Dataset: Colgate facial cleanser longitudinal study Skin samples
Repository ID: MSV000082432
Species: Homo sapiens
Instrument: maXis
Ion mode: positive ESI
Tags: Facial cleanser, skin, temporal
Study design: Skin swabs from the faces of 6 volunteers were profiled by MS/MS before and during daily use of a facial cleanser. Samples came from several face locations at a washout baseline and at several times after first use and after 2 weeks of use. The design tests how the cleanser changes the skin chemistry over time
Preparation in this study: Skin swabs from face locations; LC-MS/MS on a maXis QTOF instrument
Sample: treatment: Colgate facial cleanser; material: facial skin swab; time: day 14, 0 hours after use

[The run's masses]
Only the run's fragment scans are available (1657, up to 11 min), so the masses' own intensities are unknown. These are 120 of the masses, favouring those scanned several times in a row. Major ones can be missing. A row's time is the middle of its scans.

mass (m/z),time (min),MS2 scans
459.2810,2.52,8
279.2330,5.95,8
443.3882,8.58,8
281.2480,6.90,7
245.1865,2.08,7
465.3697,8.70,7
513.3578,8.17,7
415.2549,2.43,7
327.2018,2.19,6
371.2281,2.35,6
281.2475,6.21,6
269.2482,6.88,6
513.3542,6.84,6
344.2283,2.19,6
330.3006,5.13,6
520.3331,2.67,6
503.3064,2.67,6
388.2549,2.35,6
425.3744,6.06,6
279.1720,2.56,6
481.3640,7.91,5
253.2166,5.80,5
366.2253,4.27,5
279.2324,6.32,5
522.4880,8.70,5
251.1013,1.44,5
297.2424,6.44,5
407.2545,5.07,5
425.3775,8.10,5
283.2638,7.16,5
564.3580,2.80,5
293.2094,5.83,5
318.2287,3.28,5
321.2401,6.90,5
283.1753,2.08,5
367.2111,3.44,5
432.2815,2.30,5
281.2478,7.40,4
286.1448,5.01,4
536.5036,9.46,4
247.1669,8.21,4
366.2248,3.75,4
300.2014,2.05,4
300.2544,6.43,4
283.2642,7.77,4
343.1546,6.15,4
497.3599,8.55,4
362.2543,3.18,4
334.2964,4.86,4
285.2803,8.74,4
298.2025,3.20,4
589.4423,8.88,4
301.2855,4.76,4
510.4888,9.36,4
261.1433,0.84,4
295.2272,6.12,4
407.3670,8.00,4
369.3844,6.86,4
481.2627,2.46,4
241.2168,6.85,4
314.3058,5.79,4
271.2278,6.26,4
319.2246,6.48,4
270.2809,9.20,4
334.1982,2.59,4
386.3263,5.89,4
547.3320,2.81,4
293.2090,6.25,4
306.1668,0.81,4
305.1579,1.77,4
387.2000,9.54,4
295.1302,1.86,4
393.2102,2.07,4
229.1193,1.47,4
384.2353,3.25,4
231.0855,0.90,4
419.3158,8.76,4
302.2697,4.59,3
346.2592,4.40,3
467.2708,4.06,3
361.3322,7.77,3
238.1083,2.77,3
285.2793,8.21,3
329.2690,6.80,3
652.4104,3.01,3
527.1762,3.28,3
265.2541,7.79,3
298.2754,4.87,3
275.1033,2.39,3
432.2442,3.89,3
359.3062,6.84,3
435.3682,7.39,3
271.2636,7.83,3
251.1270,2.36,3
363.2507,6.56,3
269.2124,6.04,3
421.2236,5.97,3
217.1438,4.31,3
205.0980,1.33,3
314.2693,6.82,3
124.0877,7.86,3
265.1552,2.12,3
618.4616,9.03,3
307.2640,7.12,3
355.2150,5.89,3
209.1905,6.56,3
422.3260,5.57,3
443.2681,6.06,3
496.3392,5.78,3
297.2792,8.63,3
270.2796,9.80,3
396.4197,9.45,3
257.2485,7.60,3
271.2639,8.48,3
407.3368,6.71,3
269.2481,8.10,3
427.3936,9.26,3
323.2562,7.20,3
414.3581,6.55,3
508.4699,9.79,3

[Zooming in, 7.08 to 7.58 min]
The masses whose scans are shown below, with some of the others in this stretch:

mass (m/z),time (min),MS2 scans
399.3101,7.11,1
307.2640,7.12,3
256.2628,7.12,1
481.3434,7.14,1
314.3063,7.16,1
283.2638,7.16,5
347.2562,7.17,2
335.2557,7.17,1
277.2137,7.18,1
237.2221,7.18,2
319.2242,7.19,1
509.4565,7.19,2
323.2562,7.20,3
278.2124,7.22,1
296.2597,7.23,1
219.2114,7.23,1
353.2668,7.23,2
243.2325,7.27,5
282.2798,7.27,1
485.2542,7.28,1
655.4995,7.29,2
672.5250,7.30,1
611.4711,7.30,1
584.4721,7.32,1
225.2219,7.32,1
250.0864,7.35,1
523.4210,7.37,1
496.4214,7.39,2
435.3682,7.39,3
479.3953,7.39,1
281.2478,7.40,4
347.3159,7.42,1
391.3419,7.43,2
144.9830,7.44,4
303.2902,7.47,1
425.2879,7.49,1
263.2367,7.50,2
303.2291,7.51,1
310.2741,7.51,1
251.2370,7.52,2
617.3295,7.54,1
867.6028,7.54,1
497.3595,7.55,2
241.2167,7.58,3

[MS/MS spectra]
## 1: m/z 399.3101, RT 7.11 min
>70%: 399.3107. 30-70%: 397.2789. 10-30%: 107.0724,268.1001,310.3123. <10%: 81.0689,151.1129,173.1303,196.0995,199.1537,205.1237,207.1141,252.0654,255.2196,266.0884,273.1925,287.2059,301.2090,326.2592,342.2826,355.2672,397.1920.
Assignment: Best ion formula, uncertain: C21H44NaO5+. This ion alone may not settle the call.

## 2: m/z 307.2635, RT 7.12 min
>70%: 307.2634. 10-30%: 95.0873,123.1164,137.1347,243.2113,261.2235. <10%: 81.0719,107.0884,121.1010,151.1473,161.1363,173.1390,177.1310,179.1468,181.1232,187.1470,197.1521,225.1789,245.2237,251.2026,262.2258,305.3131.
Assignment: Composition C20H35O2+; not identified further.

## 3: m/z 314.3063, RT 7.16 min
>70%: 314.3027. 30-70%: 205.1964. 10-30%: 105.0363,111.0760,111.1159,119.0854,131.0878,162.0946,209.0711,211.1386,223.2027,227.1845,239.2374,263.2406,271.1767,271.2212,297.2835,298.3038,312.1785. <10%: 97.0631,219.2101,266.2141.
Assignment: Best ion formula, uncertain: C19H40NO2+. Much of the strong signal is not assigned to this ion.

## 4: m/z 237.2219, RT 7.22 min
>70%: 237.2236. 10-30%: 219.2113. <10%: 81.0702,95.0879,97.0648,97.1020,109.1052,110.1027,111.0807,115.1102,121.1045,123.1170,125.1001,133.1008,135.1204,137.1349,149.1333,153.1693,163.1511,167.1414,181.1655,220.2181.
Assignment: Precursor loses H2O to 219.2113. Tentative formulas, best first: C16H29O+ 0.93. Assuming C16H29O+: assigned product ions: 219.2113 C16H27+, 167.1414 C11H19O+, 149.1333 C11H17+, 123.1170 C9H15+, 111.0807 C7H11O+, 97.1020 C7H13+, 97.0648 C6H9O+, 81.0702 C6H9+. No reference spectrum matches.

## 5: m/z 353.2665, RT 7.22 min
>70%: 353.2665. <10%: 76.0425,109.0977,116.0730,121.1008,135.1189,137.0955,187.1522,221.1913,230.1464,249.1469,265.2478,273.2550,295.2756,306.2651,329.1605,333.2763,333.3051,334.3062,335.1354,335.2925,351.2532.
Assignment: Composition C19H38NaO4+; not identified further. This ion alone may not settle the call.

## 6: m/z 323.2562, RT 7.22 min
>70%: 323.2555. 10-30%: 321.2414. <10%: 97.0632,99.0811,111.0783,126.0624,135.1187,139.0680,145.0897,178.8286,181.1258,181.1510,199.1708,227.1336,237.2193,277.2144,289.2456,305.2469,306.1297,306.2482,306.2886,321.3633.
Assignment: Best ion formula, uncertain: C20H35O3+.

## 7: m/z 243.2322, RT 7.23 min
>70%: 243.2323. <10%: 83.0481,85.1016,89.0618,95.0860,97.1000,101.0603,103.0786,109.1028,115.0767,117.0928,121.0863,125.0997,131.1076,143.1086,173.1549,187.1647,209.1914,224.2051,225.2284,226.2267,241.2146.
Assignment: Best ion formula, uncertain: C15H31O2+. May be an in-source fragment.

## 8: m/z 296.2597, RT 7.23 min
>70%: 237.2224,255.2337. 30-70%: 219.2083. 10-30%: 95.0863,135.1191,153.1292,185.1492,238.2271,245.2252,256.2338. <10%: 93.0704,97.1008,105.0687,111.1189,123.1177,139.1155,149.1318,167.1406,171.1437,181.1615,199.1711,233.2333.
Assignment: Best ion formula, uncertain: C18H34NO2+. This scan alone may not settle the call.

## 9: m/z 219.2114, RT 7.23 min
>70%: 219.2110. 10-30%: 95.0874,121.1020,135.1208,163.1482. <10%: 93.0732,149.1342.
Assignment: Best ion formula, uncertain: C16H27+.

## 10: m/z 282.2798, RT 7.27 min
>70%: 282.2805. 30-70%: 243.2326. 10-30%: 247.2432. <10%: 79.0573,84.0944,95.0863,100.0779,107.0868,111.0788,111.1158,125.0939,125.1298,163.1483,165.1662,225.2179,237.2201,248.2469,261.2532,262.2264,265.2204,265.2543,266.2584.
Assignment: Composition C18H36NO+; not identified further. This scan alone may not settle the call.

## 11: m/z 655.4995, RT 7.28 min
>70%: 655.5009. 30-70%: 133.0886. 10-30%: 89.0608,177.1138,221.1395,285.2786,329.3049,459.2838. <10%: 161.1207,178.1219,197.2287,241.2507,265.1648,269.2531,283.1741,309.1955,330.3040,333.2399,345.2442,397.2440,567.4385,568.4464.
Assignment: Composition C34H71O11+; not identified further. This scan alone may not settle the call.

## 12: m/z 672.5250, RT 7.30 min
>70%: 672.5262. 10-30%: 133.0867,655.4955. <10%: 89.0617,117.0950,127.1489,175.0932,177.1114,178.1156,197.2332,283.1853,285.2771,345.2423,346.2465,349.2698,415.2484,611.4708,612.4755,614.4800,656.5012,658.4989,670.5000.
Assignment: Best ion formula, uncertain: C34H74NO11+. This scan alone may not settle the call. Confidence 0.69.
Peak formulas, by exact mass: 672.5262: C34H74NO11+ precursor | 655.4955: C34H71O11+ loss of NH3 | 611.4708: C32H67O10+ loss of C2H7NO | 345.2423: C22H33O3+ | 285.2771: C18H37O2+ | 177.1114: C8H17O4+ | 133.0867: C6H13O3+ | 127.1489: C9H19+
Ranked candidates for C34H70O11 [M+NH4]+: CCCCCCCCCCCCCCOCCOCCOCCOCCOCCOCCOCCOCCOCCOCCO 0.13 | something else 0.87

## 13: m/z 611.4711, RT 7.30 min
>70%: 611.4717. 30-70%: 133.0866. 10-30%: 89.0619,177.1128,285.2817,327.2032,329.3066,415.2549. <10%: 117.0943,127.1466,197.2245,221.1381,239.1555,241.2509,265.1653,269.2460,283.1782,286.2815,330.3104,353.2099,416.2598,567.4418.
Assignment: Tentatively CCCCCCCCCCCCCCOCCOCCOCCOCCOCCOCCOCCOCCOCCO or a related isomer (C32H66O10, [M+H]+). Confidence 0.70. Class: Organooxygen compounds.
Peak formulas, by exact mass: 611.4717: C32H67O10+ precursor | 567.4418: C30H63O9+ loss of C2H4O | 415.2549: C18H39O10+ | 329.3066: C20H41O3+ | 327.2032: C14H31O8+ | 269.2460: C17H33O2+ | 265.1653: C12H25O6+ | 241.2509: C16H33O+ | 221.1381: C10H21O5+ | 197.2245: C14H29+ | 177.1128: C8H17O4+ | 133.0866: C6H13O3+ | 127.1466: C9H19+

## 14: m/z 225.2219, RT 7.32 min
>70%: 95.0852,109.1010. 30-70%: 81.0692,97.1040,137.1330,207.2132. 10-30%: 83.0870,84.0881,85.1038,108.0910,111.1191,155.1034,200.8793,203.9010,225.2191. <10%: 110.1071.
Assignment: Likely formula C15H30O2 ([M+H-H2O]+, ion C15H29O+). This scan alone may not settle the call. Confidence 0.74.
Peak formulas, by exact mass: 225.2191: C15H29O+ precursor | 137.1330: C10H17+ loss of C5H12O | 109.1010: C8H13+ | 95.0852: C7H11+ | 81.0692: C6H9+
Ranked candidates for C15H30O2 [M+H-H2O]+: Pentadecanoic acid, CCCCCCCCCCCCCCC(=O)O 0.14 | something else 0.86

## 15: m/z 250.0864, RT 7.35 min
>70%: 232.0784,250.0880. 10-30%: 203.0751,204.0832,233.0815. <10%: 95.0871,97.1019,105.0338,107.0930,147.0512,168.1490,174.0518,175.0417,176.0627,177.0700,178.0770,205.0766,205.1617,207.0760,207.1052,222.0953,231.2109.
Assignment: Best ion formula, uncertain: C16H12NO2+. This scan alone may not settle the call.

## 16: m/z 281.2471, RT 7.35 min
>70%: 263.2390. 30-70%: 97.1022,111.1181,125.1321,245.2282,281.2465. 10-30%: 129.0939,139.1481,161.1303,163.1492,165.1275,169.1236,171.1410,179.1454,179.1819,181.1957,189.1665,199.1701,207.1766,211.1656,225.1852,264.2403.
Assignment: Composition C18H33O2+; not identified further. This scan alone may not settle the call.

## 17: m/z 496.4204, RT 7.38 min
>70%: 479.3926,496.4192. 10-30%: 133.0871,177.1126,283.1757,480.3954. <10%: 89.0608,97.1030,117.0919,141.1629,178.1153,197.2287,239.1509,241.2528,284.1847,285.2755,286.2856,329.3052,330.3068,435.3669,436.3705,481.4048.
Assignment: Tentatively 3,6,9,12,15,18-Hexaoxadotriacontan-1-ol, CCCCCCCCCCCCCCOCCOCCOCCOCCOCCOCCO or a related isomer (C26H54O7, [M+NH4]+). Confidence 0.67. Class: Organooxygen compounds.
Peak formulas, by exact mass: 496.4192: C26H58NO7+ precursor | 479.3926: C26H55O7+ loss of NH3 | 435.3669: C24H51O6+ loss of C2H7NO | 283.1757: C12H27O7+

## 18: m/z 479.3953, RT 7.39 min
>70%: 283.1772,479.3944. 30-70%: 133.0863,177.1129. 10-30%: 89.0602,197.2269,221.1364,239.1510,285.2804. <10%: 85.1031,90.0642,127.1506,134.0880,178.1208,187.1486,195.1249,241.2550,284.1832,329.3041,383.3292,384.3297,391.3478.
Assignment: Elutes with scan 17, and together they fit one molecule, C26H54O7, as [M+NH4]+ there and [M+H]+ here. The ion is then C26H55O7+.
Peak formulas, by exact mass: 479.3944: C26H55O7+ precursor | 329.3041: C20H41O3+ | 285.2804: C18H37O2+ | 197.2269: C14H29+ | 187.1486: C14H19+
Ranked candidates for C26H54O7 [M+H]+: 3,6,9,12,15,18-Hexaoxadotriacontan-1-ol, CCCCCCCCCCCCCCOCCOCCOCCOCCOCCOCCO 0.47 | something else 0.53

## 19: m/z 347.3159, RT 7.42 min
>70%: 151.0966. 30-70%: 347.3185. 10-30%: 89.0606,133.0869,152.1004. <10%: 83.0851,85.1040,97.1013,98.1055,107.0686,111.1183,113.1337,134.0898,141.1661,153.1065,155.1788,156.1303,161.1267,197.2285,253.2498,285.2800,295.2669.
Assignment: Tentatively 2-[2-(2-tetradecoxyethoxy)ethoxy]ethanol, CCCCCCCCCCCCCCOCCOCCOCCO or a related isomer (C20H42O4, [M+H]+). Confidence 0.52. Class: Organooxygen compounds.
Peak formulas, by exact mass: 347.3185: C20H43O4+ precursor | 285.2800: C18H37O2+ loss of C2H6O2 | 151.0966: C6H15O4+
Ranked candidates for C20H42O4 [M+H]+: 2-[2-(2-tetradecoxyethoxy)ethoxy]ethanol, CCCCCCCCCCCCCCOCCOCCOCCO 0.41 | something else 0.59

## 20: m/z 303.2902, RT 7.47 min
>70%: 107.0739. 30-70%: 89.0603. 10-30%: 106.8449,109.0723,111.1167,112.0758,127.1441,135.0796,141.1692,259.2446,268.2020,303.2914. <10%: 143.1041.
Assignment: Composition C18H39O3+; not identified further. This scan alone may not settle the call.

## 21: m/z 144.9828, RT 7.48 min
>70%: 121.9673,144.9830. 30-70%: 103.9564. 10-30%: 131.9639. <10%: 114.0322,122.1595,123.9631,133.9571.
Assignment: Best ion formula, uncertain: C5H2N2NaS+. This scan alone may not settle the call. Much of the strong signal is not assigned to this ion.

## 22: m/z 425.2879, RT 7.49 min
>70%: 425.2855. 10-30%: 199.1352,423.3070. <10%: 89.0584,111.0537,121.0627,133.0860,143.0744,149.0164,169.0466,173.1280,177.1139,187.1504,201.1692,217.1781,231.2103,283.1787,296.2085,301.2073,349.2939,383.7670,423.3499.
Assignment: Best ion formula, uncertain: C22H42NaO6+. This ion alone may not settle the call.

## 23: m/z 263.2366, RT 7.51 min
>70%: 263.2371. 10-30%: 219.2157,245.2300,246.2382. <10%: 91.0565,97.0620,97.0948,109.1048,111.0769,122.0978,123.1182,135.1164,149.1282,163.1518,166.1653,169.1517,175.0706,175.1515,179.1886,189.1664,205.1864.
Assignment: Composition C18H31O+; not identified further.

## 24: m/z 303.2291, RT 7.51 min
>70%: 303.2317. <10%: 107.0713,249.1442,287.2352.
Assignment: Best ion formula, uncertain: C20H31O2+. This scan alone may not settle the call.

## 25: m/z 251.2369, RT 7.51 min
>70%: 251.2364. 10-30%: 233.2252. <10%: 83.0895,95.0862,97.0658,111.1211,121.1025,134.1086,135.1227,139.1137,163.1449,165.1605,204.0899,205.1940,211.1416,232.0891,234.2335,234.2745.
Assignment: Composition C17H31O+; not identified further.

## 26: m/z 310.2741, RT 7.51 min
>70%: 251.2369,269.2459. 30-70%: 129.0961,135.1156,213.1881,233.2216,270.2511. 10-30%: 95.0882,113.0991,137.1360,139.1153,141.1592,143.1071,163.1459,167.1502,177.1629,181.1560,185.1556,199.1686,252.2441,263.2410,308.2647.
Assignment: Composition C19H36NO2+; not identified further. Much of the strong signal is not assigned to this ion.

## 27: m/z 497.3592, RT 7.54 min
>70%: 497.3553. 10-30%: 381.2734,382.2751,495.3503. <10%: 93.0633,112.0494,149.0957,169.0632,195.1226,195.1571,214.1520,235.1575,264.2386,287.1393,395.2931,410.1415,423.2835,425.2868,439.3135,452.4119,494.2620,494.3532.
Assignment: Small ions: 112.0494 C4H6N3O+. No confident formula. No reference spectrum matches.

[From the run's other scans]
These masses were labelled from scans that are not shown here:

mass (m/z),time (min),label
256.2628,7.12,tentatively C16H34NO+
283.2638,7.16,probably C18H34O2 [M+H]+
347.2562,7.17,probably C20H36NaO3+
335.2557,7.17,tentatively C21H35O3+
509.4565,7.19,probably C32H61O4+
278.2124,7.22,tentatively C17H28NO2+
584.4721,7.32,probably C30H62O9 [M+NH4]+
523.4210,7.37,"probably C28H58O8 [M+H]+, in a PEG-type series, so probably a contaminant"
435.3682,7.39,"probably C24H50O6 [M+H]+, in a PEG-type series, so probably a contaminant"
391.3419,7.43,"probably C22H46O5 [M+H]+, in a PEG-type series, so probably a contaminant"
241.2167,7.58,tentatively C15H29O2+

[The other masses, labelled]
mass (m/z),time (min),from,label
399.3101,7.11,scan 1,tentatively C21H44NaO5+
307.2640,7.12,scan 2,probably C20H35O2+
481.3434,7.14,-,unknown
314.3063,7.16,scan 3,tentatively C19H40NO2+ (the spectrum may be mixed)
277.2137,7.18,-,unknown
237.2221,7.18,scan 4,unknown
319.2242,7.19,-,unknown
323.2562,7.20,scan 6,tentatively C20H35O3+
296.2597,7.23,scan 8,tentatively C18H34NO2+
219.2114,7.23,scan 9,tentatively C16H27+
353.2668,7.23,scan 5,probably C19H38NaO4+
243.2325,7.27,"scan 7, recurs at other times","tentatively C15H31O2+ (perhaps background, or a peak's tail)"
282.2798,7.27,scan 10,probably C18H36NO+
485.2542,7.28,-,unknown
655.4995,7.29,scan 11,probably C34H71O11+
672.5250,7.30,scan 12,tentatively C34H74NO11+
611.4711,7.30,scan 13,"tentatively CCCCCCCCCCCCCCOCCOCCOCCOCCOCCOCCOCCOCCOCCO or an isomer, C32H66O10 [M+H]+, usually a lab contaminant"
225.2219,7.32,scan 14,probably C15H30O2 [M+H-H2O]+
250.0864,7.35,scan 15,tentatively C16H12NO2+
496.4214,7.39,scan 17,"tentatively 3,6,9,12,15,18-Hexaoxadotriacontan-1-ol or an isomer, C26H54O7 [M+NH4]+, usually a lab contaminant"
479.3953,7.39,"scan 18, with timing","probably [M+H]+ of the molecule that gives 496.4214 (tentatively 3,6,9,12,15,18-Hexaoxadotriacontan-1-ol or an isomer), usually a lab contaminant"
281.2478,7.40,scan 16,probably C18H33O2+
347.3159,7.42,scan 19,"tentatively 2-[2-(2-tetradecoxyethoxy)ethoxy]ethanol or an isomer, C20H42O4 [M+H]+, usually a lab contaminant"
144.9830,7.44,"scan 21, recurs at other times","tentatively C5H2N2NaS+ (the spectrum may be mixed) (perhaps background, or a peak's tail)"
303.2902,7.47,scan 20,"probably C18H39O3+, in a PEG-type series, so probably a contaminant"
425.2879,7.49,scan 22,tentatively C22H42NaO6+
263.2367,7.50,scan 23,probably C18H31O+
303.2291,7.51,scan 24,tentatively C20H31O2+
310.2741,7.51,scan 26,probably C19H36NO2+ (the spectrum may be mixed)
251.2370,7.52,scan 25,probably C17H31O+
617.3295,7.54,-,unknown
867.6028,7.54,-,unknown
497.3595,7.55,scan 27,unknown

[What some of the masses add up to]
- At 7.39 min, 2 masses probably come from one molecule, tentatively 3,6,9,12,15,18-Hexaoxadotriacontan-1-ol or an isomer (C26H54O7), usually a lab contaminant: 496.4214 [M+NH4]+ and 479.3953 [M+H]+.